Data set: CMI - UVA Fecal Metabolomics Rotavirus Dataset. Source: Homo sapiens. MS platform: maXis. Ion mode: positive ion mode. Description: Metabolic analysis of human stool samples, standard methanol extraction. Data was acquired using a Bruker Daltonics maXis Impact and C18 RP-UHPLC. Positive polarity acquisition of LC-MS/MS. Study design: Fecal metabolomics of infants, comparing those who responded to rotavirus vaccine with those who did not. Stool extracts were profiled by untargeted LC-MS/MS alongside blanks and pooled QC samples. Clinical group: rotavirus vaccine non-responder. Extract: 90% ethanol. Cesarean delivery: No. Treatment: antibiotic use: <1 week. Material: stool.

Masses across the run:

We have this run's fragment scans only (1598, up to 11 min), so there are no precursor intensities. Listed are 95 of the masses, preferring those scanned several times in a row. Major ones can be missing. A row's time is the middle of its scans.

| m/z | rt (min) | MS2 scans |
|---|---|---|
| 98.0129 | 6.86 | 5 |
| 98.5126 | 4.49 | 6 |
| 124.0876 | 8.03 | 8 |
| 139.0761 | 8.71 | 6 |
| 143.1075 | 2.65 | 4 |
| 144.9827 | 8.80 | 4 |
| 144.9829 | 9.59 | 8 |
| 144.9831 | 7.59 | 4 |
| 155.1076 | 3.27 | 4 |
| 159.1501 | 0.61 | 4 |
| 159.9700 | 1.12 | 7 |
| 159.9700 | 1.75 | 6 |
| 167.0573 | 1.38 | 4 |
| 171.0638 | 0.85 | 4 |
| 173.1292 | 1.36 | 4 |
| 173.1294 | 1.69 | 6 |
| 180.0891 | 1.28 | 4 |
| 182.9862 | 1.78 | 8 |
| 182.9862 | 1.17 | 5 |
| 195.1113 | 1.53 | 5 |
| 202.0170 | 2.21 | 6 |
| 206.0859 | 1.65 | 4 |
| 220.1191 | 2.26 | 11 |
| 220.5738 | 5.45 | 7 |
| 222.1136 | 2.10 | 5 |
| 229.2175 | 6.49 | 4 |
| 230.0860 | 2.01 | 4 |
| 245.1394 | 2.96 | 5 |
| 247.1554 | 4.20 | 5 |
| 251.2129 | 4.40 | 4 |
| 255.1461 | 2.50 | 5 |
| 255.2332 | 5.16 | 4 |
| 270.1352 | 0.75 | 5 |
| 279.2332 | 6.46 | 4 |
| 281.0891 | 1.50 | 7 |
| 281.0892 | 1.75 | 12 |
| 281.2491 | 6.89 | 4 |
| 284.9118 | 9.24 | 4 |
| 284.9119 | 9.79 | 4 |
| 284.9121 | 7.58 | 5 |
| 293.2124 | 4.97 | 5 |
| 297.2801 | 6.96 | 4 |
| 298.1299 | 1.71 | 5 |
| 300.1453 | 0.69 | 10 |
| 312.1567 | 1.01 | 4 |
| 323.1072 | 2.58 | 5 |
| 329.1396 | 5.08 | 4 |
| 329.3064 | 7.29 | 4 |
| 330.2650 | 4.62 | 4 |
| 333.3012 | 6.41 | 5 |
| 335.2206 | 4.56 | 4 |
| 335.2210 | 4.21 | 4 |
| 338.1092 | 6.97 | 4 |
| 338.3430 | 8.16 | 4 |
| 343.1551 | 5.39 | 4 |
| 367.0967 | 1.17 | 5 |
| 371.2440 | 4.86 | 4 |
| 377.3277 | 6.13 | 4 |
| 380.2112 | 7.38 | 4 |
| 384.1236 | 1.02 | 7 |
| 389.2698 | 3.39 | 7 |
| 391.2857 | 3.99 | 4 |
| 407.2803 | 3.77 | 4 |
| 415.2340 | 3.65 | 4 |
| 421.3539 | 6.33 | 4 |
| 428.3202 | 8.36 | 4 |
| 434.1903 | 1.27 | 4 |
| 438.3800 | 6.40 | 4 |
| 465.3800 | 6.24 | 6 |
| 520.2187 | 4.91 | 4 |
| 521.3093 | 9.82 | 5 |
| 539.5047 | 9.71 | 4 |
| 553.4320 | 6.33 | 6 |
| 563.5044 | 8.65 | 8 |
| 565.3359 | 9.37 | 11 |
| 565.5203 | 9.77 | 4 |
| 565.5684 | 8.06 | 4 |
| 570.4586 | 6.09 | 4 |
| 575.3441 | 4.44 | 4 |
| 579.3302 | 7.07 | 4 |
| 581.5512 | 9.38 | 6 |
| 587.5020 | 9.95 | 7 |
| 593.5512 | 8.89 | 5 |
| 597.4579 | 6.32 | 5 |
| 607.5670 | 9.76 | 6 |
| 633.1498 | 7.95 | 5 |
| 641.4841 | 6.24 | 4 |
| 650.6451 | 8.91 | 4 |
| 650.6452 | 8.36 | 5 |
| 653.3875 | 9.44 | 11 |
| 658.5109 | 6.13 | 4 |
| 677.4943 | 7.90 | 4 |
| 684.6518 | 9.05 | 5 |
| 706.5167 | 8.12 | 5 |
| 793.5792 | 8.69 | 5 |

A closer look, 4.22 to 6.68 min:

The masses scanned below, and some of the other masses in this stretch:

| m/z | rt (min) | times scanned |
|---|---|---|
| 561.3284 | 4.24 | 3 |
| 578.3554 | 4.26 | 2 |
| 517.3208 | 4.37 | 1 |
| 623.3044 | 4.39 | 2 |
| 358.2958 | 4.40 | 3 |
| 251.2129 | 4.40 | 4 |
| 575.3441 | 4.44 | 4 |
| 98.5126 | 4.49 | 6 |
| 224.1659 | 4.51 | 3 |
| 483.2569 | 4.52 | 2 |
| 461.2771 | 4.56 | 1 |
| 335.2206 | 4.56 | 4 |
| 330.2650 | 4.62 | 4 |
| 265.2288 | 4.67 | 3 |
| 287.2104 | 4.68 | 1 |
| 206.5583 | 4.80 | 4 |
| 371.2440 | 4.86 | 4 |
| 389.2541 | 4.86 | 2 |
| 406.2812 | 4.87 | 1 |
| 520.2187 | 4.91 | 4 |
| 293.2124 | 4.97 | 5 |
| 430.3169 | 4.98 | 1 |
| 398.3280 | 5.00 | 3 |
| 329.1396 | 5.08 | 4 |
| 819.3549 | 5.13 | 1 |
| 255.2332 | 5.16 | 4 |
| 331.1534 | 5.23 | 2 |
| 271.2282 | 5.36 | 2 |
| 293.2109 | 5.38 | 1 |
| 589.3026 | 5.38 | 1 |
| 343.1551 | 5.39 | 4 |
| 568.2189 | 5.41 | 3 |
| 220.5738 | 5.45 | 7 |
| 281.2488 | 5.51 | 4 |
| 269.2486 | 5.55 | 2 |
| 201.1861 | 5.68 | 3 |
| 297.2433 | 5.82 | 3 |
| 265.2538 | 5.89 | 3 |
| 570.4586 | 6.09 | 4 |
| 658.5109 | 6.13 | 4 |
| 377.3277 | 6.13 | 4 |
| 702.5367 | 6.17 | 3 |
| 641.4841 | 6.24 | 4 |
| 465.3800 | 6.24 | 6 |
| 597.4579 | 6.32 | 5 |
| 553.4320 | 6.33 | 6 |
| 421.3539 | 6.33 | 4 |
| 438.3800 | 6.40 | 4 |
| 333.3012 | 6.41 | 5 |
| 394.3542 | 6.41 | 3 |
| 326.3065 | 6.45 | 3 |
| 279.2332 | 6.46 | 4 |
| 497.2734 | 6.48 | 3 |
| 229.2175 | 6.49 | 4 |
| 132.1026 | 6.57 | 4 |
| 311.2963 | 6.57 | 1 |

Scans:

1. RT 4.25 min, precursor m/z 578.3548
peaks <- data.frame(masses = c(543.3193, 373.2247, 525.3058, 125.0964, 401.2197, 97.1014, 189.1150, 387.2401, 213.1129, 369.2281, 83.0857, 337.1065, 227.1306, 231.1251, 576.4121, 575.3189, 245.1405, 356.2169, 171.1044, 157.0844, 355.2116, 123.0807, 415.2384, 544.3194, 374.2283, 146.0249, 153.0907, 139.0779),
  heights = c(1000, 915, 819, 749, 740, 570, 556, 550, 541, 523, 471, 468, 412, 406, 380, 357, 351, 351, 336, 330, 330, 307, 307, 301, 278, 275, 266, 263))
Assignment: Ion formula C28H52NO11+; adduct and structure open. A better scan would help confirm this. Confidence 0.93.
Fragment ions:
543.3193: C28H47O10+ (H2O + NH3 lost)
525.3058: C28H45O9+ (2 H2O + NH3 lost)
401.2197: C20H33O8+
387.2401: C20H35O7+
373.2247: C19H33O7+
369.2281: C20H33O6+
355.2116: C19H31O6+
245.1405: C12H21O5+
231.1251: C14H17NO2+•
227.1306: C15H17NO+•
213.1129: C11H17O4+
189.1150: C12H15NO+•
171.1044: C12H13N+•
153.0907: C9H13O2+
125.0964: C8H13O+
123.0807: C8H11O+
97.1014: C7H13+
83.0857: C6H11+

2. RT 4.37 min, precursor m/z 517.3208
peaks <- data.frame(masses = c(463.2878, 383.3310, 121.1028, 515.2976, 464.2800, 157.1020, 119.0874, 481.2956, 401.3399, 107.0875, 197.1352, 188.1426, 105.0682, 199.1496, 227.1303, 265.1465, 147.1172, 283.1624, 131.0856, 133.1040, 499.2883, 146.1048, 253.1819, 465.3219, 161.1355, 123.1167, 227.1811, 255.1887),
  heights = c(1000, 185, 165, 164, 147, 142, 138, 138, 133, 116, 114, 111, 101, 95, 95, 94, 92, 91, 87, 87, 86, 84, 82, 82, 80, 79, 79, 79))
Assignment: Best ion formula, uncertain: C27H49O7S+.

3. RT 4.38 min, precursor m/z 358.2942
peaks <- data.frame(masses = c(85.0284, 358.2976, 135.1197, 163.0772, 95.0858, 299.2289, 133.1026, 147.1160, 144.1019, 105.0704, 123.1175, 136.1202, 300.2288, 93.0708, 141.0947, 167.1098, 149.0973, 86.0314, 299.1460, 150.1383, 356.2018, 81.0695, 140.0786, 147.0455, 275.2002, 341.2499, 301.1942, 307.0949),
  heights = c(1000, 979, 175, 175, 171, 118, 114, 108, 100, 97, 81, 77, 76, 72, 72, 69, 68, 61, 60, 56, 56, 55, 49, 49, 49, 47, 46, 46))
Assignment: By mass alone: 149.0973 C10H13O+, 123.1175 C9H15+, 105.0704 C8H9+, 95.0858 C7H11+, 93.0708 C7H9+, 85.0284 C4H5O2+, 81.0695 C6H9+.

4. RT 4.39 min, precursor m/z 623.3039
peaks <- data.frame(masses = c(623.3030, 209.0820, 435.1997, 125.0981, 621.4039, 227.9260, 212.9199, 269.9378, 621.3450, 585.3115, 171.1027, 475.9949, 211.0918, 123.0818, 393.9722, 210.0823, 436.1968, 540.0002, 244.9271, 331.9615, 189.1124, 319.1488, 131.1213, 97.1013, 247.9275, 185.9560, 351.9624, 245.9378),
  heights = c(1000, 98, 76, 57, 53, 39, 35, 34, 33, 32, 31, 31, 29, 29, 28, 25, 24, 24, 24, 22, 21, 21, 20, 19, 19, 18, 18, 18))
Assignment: By mass alone: 171.1027 C9H15O3+, 97.1013 C7H13+.

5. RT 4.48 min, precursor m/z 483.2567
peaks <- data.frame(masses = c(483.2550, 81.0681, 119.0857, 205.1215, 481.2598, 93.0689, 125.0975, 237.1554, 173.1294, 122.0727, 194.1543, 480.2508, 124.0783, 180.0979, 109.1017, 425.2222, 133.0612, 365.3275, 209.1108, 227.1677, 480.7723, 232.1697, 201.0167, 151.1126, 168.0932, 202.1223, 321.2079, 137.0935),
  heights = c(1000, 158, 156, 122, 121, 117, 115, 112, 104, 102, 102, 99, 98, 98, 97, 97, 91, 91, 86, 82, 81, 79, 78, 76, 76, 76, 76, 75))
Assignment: Best ion formula, uncertain: C23H40NaO9+. Another ion of the same compound would help confirm this.

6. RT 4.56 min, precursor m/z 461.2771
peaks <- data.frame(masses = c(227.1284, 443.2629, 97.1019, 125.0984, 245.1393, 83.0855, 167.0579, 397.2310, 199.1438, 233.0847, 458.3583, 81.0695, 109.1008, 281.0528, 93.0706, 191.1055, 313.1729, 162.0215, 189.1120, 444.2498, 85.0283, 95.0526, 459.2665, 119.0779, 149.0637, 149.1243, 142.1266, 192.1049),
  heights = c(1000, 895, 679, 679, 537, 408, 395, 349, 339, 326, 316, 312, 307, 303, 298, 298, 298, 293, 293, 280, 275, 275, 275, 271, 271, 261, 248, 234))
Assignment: Ion formula C23H41O9+; adduct and structure open. A better scan would help confirm this. Some main peaks are unassigned, so the spectrum may be mixed.

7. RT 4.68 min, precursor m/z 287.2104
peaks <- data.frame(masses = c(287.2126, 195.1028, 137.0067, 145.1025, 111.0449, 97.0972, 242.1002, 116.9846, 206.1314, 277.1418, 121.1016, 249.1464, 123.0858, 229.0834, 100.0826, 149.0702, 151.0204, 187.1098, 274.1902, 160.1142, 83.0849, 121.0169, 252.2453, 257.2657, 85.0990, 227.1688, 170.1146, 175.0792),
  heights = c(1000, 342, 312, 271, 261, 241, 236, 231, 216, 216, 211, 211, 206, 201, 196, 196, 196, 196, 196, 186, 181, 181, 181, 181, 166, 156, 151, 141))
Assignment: By mass alone: 121.1016 C9H13+, 83.0849 C6H11+.

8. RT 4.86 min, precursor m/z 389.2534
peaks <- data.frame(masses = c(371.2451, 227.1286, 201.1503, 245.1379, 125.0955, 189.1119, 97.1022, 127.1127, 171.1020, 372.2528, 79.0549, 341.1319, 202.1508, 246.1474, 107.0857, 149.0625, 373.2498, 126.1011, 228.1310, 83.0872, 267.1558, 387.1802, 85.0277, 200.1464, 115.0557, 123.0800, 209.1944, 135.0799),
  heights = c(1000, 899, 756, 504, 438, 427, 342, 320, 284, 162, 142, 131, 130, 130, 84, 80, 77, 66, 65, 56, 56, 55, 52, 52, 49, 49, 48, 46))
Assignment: Best ion formula, uncertain: C20H37O7+.
Fragment ions:
371.2451: C20H35O6+ (H2O lost)
245.1379: C12H21O5+
227.1286: C12H19O4+
189.1119: C9H17O4+
171.1020: C9H15O3+
135.0799: C9H11O+
127.1127: C8H15O+
125.0955: C8H13O+
123.0800: C8H11O+
107.0857: C8H11+
97.1022: C7H13+
85.0277: C4H5O2+
79.0549: C6H7+

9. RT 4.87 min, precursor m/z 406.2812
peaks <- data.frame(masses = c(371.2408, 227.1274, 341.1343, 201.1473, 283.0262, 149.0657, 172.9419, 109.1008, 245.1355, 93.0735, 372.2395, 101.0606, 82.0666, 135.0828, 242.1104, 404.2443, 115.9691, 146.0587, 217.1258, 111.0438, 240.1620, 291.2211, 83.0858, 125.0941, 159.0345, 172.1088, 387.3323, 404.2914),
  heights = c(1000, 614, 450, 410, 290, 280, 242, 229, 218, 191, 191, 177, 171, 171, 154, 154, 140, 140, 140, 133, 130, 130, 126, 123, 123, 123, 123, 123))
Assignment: Best ion formula, uncertain: C20H40NO7+. Another ion of the same compound would help confirm this. Some main peaks are unassigned, so the spectrum may be mixed.

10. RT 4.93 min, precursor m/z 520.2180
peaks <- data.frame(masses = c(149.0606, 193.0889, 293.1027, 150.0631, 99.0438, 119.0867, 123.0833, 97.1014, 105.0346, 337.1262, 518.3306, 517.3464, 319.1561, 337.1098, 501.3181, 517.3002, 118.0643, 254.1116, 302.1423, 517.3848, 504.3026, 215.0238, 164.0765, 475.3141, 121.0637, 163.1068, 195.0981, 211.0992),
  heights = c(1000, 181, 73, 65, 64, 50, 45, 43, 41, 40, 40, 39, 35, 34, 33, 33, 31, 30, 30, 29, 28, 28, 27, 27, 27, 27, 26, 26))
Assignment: C26H34NO10+; most likely C26H30O10 as [M+NH4]+. No structure assigned. A better scan would help confirm this. Confidence 0.90.
Fragment ions:
293.1027: C15H17O6+
193.0889: C14H11N+•
149.0606: C9H9O2+
119.0867: C9H11+
105.0346: C7H5O+
99.0438: C5H7O2+
97.1014: C7H13+
Chance of each structure for C26H30O10 [M+NH4]+:
O=C(CCC(=O)OCCOCCOC(=O)c1ccccc1)OCCOCCOC(=O)c1ccccc1 (in silico), p=21%
other, p=79%

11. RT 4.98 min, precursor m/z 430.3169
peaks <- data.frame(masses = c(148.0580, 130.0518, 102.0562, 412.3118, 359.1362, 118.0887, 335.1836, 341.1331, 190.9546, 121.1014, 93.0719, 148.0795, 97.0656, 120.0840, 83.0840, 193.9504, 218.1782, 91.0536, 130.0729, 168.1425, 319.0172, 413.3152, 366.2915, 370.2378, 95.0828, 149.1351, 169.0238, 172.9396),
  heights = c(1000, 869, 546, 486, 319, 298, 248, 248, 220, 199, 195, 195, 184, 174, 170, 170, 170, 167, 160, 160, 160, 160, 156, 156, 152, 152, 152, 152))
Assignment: Ion formula C23H44NO6+; adduct and structure open. Some main peaks are unassigned, so the spectrum may be mixed.

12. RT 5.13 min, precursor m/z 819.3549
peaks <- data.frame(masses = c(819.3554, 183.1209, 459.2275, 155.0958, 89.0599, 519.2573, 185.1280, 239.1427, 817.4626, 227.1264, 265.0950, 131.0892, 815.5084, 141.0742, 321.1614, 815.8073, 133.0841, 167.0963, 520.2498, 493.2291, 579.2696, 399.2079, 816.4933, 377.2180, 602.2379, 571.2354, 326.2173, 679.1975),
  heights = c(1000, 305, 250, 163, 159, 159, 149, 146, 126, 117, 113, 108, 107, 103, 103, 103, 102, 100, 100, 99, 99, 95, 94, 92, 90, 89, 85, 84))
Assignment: By mass alone: 89.0599 C4H9O2+. Possible markers: 89.0599 (polyethylene glycol unit).

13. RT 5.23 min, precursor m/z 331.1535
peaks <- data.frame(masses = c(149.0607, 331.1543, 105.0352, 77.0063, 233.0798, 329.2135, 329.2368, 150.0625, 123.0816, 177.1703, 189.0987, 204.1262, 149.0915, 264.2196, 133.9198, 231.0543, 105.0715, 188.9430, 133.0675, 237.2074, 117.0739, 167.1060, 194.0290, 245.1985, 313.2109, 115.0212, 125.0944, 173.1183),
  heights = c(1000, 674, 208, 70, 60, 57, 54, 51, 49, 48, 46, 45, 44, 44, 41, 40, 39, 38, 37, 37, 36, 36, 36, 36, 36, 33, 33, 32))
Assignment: Best ion formula, uncertain: C17H24NaO5+. A better scan would help confirm this. Confidence 0.74.
Fragment ions:
331.1543: C17H24NaO5+ (precursor)
233.0798: C11H14NaO4+ (C6H10O lost)
149.0607: C9H9O2+
123.0816: C8H11O+

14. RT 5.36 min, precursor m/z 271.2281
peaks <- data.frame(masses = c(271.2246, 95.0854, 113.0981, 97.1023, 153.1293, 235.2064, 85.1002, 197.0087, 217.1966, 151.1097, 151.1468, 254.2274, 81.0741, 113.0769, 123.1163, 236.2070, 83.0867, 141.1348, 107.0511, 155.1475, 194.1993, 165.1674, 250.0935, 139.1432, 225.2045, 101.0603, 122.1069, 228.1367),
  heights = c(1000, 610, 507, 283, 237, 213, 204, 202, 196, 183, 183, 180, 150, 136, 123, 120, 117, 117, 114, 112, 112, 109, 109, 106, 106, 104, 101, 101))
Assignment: Precursor loses 2 H2O to 235.2064, 3 H2O to 217.1966. By mass alone: 101.0603 C5H9O2+, 97.1023 C7H13+, 95.0854 C7H11+.

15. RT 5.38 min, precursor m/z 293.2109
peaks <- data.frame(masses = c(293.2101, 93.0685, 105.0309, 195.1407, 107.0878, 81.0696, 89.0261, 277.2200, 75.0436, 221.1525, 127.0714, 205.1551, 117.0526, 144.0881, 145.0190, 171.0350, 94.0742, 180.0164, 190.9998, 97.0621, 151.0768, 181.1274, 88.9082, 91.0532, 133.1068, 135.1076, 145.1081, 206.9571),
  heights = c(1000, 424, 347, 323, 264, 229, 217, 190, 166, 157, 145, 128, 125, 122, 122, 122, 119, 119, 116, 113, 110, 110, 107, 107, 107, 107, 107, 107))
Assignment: Best ion formula, uncertain: C16H30NaO3+. Another ion of the same compound would help confirm this.

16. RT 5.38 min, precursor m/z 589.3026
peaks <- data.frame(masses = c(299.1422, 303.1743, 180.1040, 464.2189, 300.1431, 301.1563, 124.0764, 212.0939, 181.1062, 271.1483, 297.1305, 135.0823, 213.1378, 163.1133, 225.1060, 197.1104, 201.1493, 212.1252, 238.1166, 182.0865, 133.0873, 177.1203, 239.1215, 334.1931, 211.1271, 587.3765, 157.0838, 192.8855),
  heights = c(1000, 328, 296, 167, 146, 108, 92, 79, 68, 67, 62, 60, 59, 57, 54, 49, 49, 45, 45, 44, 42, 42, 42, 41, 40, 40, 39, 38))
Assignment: Tentatively C=CC1=C(C)C(Cc2[nH]c(Cc3[nH]c(C=C4NC(=O)C(C)=C4CC)c(C)c3CCC(=O)O)c(CCC(=O)O)c2C)NC1=O or a related isomer (C33H40N4O6, [M+H]+). Confidence 0.50. Class: Tetrapyrroles and derivatives.
Fragment ions:
464.2189: C26H30N3O5+
334.1931: C21H24N3O+
303.1743: C22H23O+
301.1563: C17H21N2O3+
299.1422: C20H17N3+•
271.1483: C21H19+
212.1252: C6H18N3O5+
201.1493: C11H21O3+
124.0764: C7H10NO+

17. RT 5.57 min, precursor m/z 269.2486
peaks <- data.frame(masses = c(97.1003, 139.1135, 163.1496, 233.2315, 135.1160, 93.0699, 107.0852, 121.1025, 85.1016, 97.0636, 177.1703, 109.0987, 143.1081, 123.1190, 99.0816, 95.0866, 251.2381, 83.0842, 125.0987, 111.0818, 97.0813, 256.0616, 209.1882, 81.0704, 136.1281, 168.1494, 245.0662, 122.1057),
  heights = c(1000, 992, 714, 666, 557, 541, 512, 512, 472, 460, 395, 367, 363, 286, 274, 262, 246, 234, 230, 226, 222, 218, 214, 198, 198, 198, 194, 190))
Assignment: Ion formula C17H33O2+; adduct and structure open.

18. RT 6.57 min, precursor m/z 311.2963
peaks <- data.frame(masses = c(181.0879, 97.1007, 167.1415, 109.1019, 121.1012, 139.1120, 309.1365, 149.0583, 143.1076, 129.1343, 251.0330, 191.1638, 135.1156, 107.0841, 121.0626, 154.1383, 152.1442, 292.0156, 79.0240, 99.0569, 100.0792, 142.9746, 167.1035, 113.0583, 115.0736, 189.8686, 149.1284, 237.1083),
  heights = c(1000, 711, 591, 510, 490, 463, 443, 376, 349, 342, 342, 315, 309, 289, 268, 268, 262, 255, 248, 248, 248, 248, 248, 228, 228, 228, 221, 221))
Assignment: Best ion formula, uncertain: C20H39O2+. Some main peaks are unassigned, so the spectrum may be mixed.

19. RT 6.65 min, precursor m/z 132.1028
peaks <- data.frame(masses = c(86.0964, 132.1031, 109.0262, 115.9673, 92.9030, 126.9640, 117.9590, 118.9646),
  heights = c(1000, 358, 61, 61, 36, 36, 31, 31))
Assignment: C6H14NO2+; most likely C6H13NO2 as [M+H]+. No structure assigned. A better scan would help confirm this. Confidence 0.93.
Fragment ions:
132.1031: C6H14NO2+ (precursor)
86.0964: C5H12N+ (CH2O2 lost)
Chance of each structure for C6H13NO2 [M+H]+:
Leucine, CC(C)CC(N)C(=O)O, p=47%
Isoleucine, CCC(C)C(N)C(=O)O, p=6%
other, p=47%

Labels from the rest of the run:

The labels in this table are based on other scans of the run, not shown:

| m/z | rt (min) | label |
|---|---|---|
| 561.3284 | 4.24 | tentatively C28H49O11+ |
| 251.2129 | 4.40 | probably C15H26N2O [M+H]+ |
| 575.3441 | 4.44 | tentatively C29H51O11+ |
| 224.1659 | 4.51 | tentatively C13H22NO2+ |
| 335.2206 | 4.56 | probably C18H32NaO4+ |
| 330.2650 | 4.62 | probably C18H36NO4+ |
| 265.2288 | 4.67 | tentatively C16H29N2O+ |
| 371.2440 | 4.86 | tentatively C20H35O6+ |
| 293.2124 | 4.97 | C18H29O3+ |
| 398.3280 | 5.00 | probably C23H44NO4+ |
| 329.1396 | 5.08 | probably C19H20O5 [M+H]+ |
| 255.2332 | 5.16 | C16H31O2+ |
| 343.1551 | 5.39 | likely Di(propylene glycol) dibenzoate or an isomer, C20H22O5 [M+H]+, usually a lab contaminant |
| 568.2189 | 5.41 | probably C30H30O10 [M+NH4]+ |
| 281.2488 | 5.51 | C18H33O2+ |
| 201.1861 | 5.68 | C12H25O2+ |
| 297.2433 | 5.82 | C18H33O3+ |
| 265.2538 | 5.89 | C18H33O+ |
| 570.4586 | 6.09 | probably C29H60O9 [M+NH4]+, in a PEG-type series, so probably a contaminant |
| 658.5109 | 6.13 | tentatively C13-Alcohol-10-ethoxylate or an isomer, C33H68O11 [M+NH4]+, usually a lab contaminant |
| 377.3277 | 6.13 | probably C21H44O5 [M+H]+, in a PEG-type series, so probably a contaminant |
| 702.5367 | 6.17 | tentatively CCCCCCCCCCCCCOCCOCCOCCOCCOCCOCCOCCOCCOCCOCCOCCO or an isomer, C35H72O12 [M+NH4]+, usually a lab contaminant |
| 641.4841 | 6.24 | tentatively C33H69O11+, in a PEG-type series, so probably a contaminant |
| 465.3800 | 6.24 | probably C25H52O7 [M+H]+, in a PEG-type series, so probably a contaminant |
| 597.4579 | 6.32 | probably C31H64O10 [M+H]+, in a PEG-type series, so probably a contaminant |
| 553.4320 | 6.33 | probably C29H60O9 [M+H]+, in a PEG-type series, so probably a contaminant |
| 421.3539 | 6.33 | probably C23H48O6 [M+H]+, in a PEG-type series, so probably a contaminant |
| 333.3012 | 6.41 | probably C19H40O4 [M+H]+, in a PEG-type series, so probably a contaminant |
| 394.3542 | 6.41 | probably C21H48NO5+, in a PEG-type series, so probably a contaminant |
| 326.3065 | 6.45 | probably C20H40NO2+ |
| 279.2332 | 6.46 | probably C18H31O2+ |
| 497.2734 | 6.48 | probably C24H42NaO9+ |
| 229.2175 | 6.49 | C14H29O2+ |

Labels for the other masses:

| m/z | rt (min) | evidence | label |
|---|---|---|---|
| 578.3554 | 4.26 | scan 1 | probably C28H52NO11+ |
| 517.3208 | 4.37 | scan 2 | tentatively C27H49O7S+ |
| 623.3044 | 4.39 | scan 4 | not assigned |
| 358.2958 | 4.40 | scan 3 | not assigned |
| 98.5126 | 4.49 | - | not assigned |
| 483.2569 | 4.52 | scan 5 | tentatively C23H40NaO9+ |
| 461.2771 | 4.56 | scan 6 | probably C23H41O9+ (the spectrum may be mixed) |
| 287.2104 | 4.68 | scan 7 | not assigned |
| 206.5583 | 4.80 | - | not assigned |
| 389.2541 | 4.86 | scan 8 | tentatively C20H37O7+ |
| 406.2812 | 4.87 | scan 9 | tentatively C20H40NO7+ (the spectrum may be mixed) |
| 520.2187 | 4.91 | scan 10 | probably C26H30O10 [M+NH4]+ |
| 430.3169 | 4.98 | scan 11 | probably C23H44NO6+ (the spectrum may be mixed) |
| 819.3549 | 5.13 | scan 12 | not assigned |
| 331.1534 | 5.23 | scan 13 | tentatively C17H24NaO5+ |
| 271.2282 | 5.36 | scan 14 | not assigned |
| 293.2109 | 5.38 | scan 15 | tentatively C16H30NaO3+ |
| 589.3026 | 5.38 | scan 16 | tentatively C=CC1=C(C)C(Cc2[nH]c(Cc3[nH]c(C=C4NC(=O)C(C)=C4CC)c(C)c3CCC(=O)O)c(CCC(=O)O)c2C)NC1=O or an isomer, C33H40N4O6 [M+H]+ |
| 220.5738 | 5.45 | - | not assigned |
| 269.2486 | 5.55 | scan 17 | probably C17H33O2+ |
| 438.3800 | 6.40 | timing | probably [M+NH4]+ of the molecule that gives 421.3539 (C23H48O6), in a PEG-type series, so probably a contaminant |
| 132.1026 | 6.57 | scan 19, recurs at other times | probably C6H13NO2 [M+H]+ (perhaps background, or a peak's tail) |
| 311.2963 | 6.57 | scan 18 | tentatively C20H39O2+ (the spectrum may be mixed) |

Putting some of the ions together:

- At 6.33 min, 2 masses probably come from one molecule, C23H48O6, in a PEG-type series, so probably a contaminant: 421.3539 [M+H]+ and 438.3800 [M+NH4]+.